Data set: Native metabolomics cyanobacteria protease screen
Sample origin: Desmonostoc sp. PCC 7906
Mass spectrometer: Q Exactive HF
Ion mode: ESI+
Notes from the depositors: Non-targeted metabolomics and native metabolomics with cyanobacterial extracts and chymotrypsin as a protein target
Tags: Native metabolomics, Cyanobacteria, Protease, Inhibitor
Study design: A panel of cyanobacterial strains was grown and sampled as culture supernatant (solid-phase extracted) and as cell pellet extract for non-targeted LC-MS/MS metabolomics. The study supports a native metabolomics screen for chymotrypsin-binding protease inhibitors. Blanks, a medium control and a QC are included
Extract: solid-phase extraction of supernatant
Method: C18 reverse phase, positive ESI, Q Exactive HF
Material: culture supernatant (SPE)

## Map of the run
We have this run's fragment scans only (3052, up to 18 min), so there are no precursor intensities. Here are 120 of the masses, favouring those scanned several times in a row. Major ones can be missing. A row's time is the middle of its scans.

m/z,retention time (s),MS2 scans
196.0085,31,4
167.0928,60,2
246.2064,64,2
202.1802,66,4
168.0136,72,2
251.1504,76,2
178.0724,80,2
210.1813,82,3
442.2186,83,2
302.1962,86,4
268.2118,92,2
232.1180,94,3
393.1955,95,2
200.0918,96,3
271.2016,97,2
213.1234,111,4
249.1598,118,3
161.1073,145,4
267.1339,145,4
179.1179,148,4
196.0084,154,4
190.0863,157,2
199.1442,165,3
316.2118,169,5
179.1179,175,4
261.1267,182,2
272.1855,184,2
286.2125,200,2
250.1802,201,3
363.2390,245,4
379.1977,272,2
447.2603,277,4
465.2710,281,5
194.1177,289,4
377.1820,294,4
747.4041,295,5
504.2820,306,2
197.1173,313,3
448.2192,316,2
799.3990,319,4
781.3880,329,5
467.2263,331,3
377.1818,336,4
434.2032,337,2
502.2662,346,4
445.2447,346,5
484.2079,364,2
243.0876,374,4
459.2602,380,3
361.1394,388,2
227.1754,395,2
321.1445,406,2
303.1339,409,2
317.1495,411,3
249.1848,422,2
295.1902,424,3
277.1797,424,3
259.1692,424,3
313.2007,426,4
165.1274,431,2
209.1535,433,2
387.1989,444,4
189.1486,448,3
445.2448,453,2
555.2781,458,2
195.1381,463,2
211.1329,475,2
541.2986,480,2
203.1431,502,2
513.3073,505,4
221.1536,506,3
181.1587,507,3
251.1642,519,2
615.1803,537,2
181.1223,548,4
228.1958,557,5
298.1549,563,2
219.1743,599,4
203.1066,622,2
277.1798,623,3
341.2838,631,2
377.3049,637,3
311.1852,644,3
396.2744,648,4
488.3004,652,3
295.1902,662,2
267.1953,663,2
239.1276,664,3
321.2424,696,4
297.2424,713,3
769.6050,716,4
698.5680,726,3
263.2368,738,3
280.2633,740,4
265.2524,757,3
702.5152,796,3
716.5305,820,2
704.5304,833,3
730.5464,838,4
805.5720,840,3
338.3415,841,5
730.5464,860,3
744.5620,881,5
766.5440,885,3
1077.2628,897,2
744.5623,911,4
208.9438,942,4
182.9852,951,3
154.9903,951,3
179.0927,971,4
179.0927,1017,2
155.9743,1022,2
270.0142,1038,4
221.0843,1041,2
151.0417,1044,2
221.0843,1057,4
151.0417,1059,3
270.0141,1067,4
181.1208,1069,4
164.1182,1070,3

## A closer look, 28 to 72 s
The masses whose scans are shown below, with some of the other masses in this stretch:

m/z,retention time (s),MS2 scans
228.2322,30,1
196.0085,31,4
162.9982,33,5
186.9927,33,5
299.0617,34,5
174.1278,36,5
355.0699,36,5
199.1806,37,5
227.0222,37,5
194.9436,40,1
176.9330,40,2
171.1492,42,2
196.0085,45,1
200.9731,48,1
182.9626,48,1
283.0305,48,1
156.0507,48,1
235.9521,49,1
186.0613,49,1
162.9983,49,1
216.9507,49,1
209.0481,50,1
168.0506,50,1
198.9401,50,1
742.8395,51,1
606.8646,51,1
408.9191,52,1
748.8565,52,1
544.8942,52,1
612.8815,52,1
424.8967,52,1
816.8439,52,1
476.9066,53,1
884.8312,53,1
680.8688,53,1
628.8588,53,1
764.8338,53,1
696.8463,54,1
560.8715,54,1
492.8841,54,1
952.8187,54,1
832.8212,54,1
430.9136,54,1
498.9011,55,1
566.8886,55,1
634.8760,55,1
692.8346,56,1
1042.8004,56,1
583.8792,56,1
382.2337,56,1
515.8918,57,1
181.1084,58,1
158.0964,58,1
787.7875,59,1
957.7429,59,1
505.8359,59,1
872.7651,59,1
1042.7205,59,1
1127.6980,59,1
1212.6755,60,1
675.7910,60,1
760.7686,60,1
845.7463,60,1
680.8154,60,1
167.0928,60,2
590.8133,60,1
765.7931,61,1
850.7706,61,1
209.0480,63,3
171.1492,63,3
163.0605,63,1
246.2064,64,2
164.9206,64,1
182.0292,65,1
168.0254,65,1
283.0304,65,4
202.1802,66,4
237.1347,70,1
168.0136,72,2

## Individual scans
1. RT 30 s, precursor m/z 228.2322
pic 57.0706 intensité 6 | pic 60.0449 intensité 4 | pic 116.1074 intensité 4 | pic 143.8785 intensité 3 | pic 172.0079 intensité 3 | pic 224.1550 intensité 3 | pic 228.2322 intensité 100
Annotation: Ion formula C14H30NO+; adduct and structure open.
Peak assignments: 57.0706 = C4H9+ | 60.0449 = C2H6NO+ | 116.1074 = C6H14NO+ | 228.2322 = C14H30NO+ (precursor)
Possible structures for C14H29NO [M+H]+ (probability): Tetradecanamide, CCCCCCCCCCCCCC(N)=O, p=0.08 | CC(=O)NCCCCCCCCCC(C)C (in silico), p=0.06 | N-dodecylacetamide, CCCCCCCCCCCCNC(C)=O, p=0.04 | other, p=0.82

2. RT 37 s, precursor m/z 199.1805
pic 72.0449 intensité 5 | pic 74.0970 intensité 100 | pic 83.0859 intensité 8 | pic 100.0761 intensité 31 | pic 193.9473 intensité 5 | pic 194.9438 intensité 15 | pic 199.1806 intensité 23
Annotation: C11H23N2O+; most likely C11H22N2O as [M+H]+. No structure assigned. Class: Organic carbonic acids and derivatives.
Peak assignments: 72.0449 = C3H6NO+ | 74.0970 = C4H12N+ | 83.0859 = C6H11+ | 100.0761 = C5H10NO+ (loss of C6H13N) | 199.1806 = C11H23N2O+ (precursor)
Possible structures for C11H22N2O [M+H]+ (probability): 3-cyclohexyl-1,1-diethylurea, CCN(CC)C(=O)NC1CCCCC1, p=0.20 | other, p=0.80

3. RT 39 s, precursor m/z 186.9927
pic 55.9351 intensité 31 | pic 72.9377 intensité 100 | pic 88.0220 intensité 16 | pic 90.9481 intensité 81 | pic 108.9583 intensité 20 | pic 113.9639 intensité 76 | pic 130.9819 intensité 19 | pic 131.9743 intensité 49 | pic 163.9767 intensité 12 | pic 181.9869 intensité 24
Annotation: Reads as inorganic or metal-containing ion.

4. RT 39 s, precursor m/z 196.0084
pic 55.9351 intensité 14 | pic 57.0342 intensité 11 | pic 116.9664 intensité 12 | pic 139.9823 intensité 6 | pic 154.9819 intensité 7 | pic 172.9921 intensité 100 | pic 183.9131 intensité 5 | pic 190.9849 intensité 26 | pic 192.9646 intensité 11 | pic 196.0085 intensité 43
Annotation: Reads as inorganic or metal-containing ion.

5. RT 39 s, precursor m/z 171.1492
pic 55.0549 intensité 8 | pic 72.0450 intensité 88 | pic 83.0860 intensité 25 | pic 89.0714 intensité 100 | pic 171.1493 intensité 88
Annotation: C9H19N2O+; most likely C9H18N2O as [M+H]+. No structure assigned.
Peak assignments: 55.0549 = C4H7+ | 72.0450 = C3H6NO+ (loss of C6H13N) | 83.0860 = C6H11+ (loss of C3H8N2O) | 89.0714 = C3H9N2O+ (loss of C6H10) | 171.1493 = C9H19N2O+ (precursor)
Possible structures for C9H18N2O [M+H]+ (probability): 3-Cyclohexyl-1,1-dimethylurea, CN(C)C(=O)NC1CCCCC1, p=0.28 | other, p=0.72

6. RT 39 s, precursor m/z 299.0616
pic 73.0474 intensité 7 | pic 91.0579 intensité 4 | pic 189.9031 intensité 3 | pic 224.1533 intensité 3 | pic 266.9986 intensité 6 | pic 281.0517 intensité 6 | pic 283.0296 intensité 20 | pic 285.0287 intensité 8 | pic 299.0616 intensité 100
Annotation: Reads as metal adduct ion.

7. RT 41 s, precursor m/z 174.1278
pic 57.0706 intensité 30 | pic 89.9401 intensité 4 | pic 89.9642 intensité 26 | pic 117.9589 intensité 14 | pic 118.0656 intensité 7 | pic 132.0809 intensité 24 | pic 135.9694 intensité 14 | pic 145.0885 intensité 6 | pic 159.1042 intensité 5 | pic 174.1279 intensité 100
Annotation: [M+H]+ of C12H15N; best candidate, uncertain: 2,2,4-Trimethyl-1,2-dihydroquinoline, CC1=CC(C)(C)Nc2ccccc21.
Peak assignments: 57.0706 = C4H9+ | 118.0656 = C8H8N+ (loss of C4H8) | 132.0809 = C9H10N+ (loss of C3H6) | 145.0885 = C10H11N+• | 159.1042 = C11H13N+• | 174.1279 = C12H16N+ (precursor)
Possible structures for C12H15N [M+H]+ (probability): 2,2,4-Trimethyl-1,2-dihydroquinoline, CC1=CC(C)(C)Nc2ccccc21, p=0.64 | 3-tert-butyl-1H-indole, CC(C)(C)c1c[nH]c2ccccc12, p=0.06 | 2-tert-butyl-3H-indole, CC(C)(C)C1=Nc2ccccc2C1, p=0.04 | other, p=0.26

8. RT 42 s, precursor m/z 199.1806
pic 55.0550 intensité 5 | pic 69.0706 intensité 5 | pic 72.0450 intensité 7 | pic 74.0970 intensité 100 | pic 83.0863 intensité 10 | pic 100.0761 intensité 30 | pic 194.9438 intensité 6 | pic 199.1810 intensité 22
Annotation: C11H23N2O+; most likely C11H22N2O as [M+H]+. No structure assigned. Class: Organic carbonic acids and derivatives.
Peak assignments: 55.0550 = C4H7+ | 69.0706 = C5H9+ | 72.0450 = C3H6NO+ | 74.0970 = C4H12N+ | 83.0863 = C6H11+ | 100.0761 = C5H10NO+ (loss of C6H13N) | 199.1810 = C11H23N2O+ (precursor)
Possible structures for C11H22N2O [M+H]+ (probability): 3-cyclohexyl-1,1-diethylurea, CCN(CC)C(=O)NC1CCCCC1, p=0.20 | other, p=0.80

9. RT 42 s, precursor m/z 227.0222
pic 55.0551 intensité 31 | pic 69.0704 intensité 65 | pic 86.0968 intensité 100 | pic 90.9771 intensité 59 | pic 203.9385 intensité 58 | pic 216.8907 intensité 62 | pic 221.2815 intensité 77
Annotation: Reads as inorganic or metal-containing ion. This scan alone may not settle the call.

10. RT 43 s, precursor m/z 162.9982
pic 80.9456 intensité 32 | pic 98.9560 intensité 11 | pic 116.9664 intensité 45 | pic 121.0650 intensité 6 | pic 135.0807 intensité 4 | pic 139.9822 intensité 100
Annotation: Reads as inorganic or metal-containing ion.

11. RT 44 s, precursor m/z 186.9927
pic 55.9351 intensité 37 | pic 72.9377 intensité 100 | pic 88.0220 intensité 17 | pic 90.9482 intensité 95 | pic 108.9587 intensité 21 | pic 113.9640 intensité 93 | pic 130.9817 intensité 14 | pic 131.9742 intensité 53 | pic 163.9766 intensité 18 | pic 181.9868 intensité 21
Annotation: Reads as inorganic or metal-containing ion.

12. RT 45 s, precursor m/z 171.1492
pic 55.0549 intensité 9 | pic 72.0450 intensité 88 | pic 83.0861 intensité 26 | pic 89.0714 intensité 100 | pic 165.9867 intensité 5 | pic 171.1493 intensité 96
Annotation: C9H19N2O+; most likely C9H18N2O as [M+H]+. No structure assigned.
Peak assignments: 55.0549 = C4H7+ | 72.0450 = C3H6NO+ (loss of C6H13N) | 83.0861 = C6H11+ (loss of C3H8N2O) | 89.0714 = C3H9N2O+ (loss of C6H10) | 171.1493 = C9H19N2O+ (precursor)
Possible structures for C9H18N2O [M+H]+ (probability): 3-Cyclohexyl-1,1-dimethylurea, CN(C)C(=O)NC1CCCCC1, p=0.28 | other, p=0.72

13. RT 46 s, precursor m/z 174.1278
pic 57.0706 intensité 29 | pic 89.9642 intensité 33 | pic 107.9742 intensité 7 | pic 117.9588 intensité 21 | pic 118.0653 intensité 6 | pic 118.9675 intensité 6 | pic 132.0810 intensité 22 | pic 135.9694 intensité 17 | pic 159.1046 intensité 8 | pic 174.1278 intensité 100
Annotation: Ion formula C12H16N+; adduct and structure open.

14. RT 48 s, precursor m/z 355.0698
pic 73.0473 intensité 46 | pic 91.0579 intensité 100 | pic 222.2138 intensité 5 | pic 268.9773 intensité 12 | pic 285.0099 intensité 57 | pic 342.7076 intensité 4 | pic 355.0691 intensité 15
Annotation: Reads as siloxane background ion.

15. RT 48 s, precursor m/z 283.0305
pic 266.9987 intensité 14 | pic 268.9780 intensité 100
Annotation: Reads as inorganic or metal-containing ion.

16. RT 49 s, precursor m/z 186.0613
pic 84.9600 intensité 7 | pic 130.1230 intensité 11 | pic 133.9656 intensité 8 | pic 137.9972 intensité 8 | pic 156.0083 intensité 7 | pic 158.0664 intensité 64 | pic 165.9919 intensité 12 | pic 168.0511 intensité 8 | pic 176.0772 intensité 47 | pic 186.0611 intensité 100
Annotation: Precursor loses H2O to 168.0511, CO to 158.0664. Formula: undetermined. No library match.

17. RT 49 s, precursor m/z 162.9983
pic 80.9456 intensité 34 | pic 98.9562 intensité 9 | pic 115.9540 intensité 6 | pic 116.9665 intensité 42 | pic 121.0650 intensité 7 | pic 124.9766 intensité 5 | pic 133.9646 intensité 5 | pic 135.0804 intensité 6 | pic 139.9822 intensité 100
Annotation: Reads as inorganic or metal-containing ion.

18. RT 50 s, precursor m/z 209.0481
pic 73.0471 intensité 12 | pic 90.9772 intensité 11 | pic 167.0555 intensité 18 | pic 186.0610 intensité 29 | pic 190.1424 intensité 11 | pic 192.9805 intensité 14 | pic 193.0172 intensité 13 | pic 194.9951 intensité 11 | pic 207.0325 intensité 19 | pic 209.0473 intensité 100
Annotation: Reads as siloxane background ion. This scan alone may not settle the call.

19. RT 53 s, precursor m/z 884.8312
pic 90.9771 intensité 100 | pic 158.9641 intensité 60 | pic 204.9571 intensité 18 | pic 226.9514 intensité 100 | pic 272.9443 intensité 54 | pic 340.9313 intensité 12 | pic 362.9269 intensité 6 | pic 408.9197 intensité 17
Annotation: Reads as salt cluster ion (C12H23O24S2PNa7K2+).

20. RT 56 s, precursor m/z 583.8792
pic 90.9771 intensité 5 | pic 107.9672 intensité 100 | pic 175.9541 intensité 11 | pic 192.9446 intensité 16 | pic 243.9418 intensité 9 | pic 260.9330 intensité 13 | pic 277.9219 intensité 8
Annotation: Reads as inorganic or metal-containing ion.

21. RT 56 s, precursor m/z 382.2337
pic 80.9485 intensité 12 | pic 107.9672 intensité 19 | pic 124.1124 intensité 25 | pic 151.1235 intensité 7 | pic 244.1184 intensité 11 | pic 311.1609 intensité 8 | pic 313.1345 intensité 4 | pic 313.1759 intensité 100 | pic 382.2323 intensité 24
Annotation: Candidate ion formulas, none certain: C19H32N3O5+, score 0.58. Top candidate: [M+H]+ of C19H31N3O5. Assuming C19H32N3O5+: fragment formulas: 313.1759 C15H25N2O5+, 311.1609 C15H23N2O5+, 244.1184 C11H18NO5+, 151.1235 C9H15N2+, 124.1124 C8H14N+. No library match.

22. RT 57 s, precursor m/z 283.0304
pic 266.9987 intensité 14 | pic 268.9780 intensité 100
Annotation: Reads as inorganic or metal-containing ion.

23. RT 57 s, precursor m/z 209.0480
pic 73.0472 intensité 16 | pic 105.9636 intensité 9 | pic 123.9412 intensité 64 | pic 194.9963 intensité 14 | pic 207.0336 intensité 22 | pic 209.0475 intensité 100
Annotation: Reads as siloxane background ion. This scan alone may not settle the call.

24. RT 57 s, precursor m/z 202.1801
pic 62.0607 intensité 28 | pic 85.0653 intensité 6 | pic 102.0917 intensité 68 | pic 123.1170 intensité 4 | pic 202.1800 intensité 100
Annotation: Putatively 4-Hydroxy-1-(2-hydroxyethyl)-2,2,6,6-tetramethylpiperidine (C11H23NO2, [M+H]+): C1C(O)CC(C)(C)N(CCO)C1(C)C.
Peak assignments: 62.0607 = C2H8NO+ | 85.0653 = C5H9O+ | 102.0917 = C5H12NO+ | 123.1170 = C9H15+ | 202.1800 = C11H24NO2+ (precursor)

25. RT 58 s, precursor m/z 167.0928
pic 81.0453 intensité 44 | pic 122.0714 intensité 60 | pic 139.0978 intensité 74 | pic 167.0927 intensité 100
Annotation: Ion formula C7H11N4O+; adduct and structure open.
Peak assignments: 81.0453 = C4H5N2+ (loss of C3H6N2O) | 122.0714 = C6H8N3+ (loss of CH3NO) | 139.0978 = C6H11N4+ (loss of CO) | 167.0927 = C7H11N4O+ (precursor)

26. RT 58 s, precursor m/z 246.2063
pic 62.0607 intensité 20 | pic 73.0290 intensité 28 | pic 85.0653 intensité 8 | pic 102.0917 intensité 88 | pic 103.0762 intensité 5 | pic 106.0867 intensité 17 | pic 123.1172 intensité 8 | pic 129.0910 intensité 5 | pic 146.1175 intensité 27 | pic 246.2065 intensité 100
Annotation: Ion formula C13H28NO3+; adduct and structure open.
Peak assignments: 62.0607 = C2H8NO+ | 73.0290 = C3H5O2+ | 85.0653 = C5H9O+ | 102.0917 = C5H12NO+ | 103.0762 = C5H11O2+ | 106.0867 = C4H12NO2+ | 123.1172 = C9H15+ | 129.0910 = C7H13O2+ | 146.1175 = C7H16NO2+ | 246.2065 = C13H28NO3+ (precursor)

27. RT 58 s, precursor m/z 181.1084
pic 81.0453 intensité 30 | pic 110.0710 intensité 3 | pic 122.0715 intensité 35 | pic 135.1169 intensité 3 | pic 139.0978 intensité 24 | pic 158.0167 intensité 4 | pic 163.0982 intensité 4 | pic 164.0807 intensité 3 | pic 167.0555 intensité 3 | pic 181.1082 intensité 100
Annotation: Ion formula C8H13N4O+; adduct and structure open. Class: Diazines.
Peak assignments: 81.0453 = C4H5N2+ | 110.0710 = C5H8N3+ (loss of C3H5NO) | 122.0715 = C6H8N3+ (loss of C2H5NO) | 139.0978 = C6H11N4+ (loss of C2H2O) | 163.0982 = C8H11N4+ (loss of H2O) | 181.1082 = C8H13N4O+ (precursor)

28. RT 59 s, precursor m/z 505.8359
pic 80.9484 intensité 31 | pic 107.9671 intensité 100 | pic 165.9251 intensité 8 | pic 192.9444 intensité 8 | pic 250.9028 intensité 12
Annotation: Reads as inorganic or metal-containing ion.

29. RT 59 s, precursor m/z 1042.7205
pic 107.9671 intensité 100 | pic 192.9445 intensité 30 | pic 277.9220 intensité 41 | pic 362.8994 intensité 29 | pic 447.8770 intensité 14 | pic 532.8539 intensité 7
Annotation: Reads as salt cluster ion (N12O36Na13+).

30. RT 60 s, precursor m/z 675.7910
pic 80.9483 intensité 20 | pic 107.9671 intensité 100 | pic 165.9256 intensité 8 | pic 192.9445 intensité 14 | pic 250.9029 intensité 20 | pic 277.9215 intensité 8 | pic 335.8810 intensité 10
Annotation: Reads as inorganic or metal-containing ion.

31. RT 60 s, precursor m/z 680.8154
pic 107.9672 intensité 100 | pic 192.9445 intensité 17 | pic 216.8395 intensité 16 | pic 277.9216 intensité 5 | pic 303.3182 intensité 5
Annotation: Reads as inorganic or metal-containing ion.

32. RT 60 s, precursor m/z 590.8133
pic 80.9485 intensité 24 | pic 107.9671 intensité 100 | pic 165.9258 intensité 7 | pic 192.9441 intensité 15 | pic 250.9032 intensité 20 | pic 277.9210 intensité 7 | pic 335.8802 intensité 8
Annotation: Reads as inorganic or metal-containing ion.

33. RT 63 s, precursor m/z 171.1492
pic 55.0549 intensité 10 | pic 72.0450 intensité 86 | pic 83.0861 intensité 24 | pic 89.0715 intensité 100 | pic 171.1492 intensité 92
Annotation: C9H19N2O+; most likely C9H18N2O as [M+H]+. No structure assigned.
Peak assignments: 55.0549 = C4H7+ | 72.0450 = C3H6NO+ (loss of C6H13N) | 83.0861 = C6H11+ (loss of C3H8N2O) | 89.0715 = C3H9N2O+ (loss of C6H10) | 171.1492 = C9H19N2O+ (precursor)
Possible structures for C9H18N2O [M+H]+ (probability): 3-Cyclohexyl-1,1-dimethylurea, CN(C)C(=O)NC1CCCCC1, p=0.28 | other, p=0.72

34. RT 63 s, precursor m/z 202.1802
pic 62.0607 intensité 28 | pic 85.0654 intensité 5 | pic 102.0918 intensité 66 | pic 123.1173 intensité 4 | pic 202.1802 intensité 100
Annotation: Level 2: 4-Hydroxy-1-(2-hydroxyethyl)-2,2,6,6-tetramethylpiperidine | C11H23NO2 | [M+H]+ | CC1(C)CC(O)CC(C)(C)N1CCO.
Peak assignments: 62.0607 = C2H8NO+ | 85.0654 = C5H9O+ | 102.0918 = C5H12NO+ | 123.1173 = C9H15+ | 202.1802 = C11H24NO2+ (precursor)

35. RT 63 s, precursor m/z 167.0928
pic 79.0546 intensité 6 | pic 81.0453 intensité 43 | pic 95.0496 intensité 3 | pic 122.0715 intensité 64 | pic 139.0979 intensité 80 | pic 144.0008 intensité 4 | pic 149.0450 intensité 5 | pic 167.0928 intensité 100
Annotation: Ion formula C7H11N4O+; adduct and structure open.
Peak assignments: 81.0453 = C4H5N2+ (loss of C3H6N2O) | 122.0715 = C6H8N3+ (loss of CH3NO) | 139.0979 = C6H11N4+ (loss of CO) | 167.0928 = C7H11N4O+ (precursor)

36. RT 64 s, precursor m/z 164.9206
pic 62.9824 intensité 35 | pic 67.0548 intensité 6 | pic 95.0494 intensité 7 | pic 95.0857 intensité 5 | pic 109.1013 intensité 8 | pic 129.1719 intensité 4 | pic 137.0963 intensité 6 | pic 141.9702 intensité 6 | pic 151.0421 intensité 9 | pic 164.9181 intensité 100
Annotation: Formula: undetermined. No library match.

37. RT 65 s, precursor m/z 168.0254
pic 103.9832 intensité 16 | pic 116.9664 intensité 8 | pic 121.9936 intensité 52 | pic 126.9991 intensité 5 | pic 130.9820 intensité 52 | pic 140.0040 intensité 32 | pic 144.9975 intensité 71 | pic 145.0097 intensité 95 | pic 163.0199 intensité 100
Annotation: Reads as magnesium adduct ion (MgC4H6N3O3+).

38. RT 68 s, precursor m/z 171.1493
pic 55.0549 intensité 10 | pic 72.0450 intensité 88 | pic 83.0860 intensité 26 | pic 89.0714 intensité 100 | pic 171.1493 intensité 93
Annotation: C9H19N2O+; most likely C9H18N2O as [M+H]+. No structure assigned.
Peak assignments: 55.0549 = C4H7+ | 72.0450 = C3H6NO+ (loss of C6H13N) | 83.0860 = C6H11+ (loss of C3H8N2O) | 89.0714 = C3H9N2O+ (loss of C6H10) | 171.1493 = C9H19N2O+ (precursor)
Possible structures for C9H18N2O [M+H]+ (probability): 3-Cyclohexyl-1,1-dimethylurea, CN(C)C(=O)NC1CCCCC1, p=0.28 | other, p=0.72

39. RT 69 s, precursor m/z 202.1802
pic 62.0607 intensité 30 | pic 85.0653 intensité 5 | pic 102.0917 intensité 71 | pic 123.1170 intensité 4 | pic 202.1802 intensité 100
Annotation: 4-Hydroxy-1-(2-hydroxyethyl)-2,2,6,6-tetramethylpiperidine, C11H23NO2, [M+H]+, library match (level 2). SMILES OCCN1C(C)(C)CC(O)CC1(C)C.
Peak assignments: 62.0607 = C2H8NO+ | 85.0653 = C5H9O+ | 102.0917 = C5H12NO+ | 123.1170 = C9H15+ | 202.1802 = C11H24NO2+ (precursor)

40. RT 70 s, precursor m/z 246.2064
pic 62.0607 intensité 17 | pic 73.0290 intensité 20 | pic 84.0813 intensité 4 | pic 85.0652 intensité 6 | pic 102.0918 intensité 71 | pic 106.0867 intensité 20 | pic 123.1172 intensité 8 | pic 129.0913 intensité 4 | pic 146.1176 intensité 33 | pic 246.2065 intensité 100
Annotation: Ion formula C13H28NO3+; adduct and structure open.
Peak assignments: 62.0607 = C2H8NO+ | 73.0290 = C3H5O2+ | 84.0813 = C5H10N+ | 85.0652 = C5H9O+ | 102.0918 = C5H12NO+ | 106.0867 = C4H12NO2+ | 123.1172 = C9H15+ | 129.0913 = C7H13O2+ | 146.1176 = C7H16NO2+ | 246.2065 = C13H28NO3+ (precursor)

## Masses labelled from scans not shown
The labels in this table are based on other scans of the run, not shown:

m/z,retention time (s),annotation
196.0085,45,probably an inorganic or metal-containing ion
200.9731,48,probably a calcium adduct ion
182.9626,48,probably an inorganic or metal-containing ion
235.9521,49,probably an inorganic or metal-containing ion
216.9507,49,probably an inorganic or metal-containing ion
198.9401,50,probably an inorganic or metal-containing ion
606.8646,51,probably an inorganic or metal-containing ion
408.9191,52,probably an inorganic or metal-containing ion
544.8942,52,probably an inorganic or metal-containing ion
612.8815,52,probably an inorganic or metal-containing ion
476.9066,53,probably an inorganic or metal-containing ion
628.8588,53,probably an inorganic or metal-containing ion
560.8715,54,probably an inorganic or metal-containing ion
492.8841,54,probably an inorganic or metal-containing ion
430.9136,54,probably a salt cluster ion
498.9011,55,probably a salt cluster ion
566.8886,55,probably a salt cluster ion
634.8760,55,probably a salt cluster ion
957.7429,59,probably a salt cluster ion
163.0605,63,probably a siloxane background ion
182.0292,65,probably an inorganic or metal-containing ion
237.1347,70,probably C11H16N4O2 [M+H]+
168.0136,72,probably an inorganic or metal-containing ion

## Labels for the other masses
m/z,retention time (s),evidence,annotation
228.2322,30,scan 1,C14H30NO+
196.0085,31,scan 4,probably an inorganic or metal-containing ion
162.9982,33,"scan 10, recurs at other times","probably an inorganic or metal-containing ion (perhaps background, or a peak's tail)"
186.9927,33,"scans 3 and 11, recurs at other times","probably an inorganic or metal-containing ion (perhaps background, or a peak's tail)"
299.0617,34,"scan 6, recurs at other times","probably a metal adduct ion (perhaps background, or a peak's tail)"
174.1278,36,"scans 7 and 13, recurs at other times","tentatively 2,2,4-Trimethyl-1,2-dihydroquinoline, C12H15N [M+H]+, usually a lab contaminant (perhaps background, or a peak's tail)"
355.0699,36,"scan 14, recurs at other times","probably a siloxane background ion (perhaps background, or a peak's tail)"
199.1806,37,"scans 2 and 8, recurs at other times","probably C11H22N2O [M+H]+ (perhaps background, or a peak's tail)"
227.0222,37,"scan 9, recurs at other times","probably an inorganic or metal-containing ion (perhaps background, or a peak's tail)"
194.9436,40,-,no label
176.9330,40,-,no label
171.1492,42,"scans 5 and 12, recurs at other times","probably C9H18N2O [M+H]+ (perhaps background, or a peak's tail)"
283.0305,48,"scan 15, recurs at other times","probably an inorganic or metal-containing ion (perhaps background, or a peak's tail)"
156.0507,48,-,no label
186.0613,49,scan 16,no label
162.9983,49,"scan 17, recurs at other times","probably an inorganic or metal-containing ion (perhaps background, or a peak's tail)"
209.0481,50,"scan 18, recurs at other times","probably a siloxane background ion (perhaps background, or a peak's tail)"
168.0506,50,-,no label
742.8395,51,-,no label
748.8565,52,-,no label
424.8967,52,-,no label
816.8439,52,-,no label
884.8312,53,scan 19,probably a salt cluster ion
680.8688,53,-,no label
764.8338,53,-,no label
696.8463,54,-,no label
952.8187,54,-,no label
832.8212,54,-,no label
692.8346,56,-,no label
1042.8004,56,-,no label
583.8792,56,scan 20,probably an inorganic or metal-containing ion
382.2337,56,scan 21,no label
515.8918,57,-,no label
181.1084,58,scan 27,C8H13N4O+
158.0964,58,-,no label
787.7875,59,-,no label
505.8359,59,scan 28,probably an inorganic or metal-containing ion
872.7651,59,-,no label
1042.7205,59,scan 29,probably a salt cluster ion
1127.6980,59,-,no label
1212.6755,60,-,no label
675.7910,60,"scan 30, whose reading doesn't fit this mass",no label
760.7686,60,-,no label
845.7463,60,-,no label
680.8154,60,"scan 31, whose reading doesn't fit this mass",no label
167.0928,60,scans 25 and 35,C7H11N4O+
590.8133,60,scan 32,probably an inorganic or metal-containing ion
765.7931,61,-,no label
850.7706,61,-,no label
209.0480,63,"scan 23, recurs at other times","probably a siloxane background ion (perhaps background, or a peak's tail)"
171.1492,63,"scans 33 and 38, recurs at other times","probably C9H18N2O [M+H]+ (perhaps background, or a peak's tail)"
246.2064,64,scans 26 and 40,C13H28NO3+
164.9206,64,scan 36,no label
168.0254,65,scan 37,probably a magnesium adduct ion
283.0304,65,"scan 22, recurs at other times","probably an inorganic or metal-containing ion (perhaps background, or a peak's tail)"
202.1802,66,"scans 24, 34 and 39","putatively 4-Hydroxy-1-(2-hydroxyethyl)-2,2,6,6-tetramethylpiperidine, C11H23NO2 [M+H]+, usually a lab contaminant"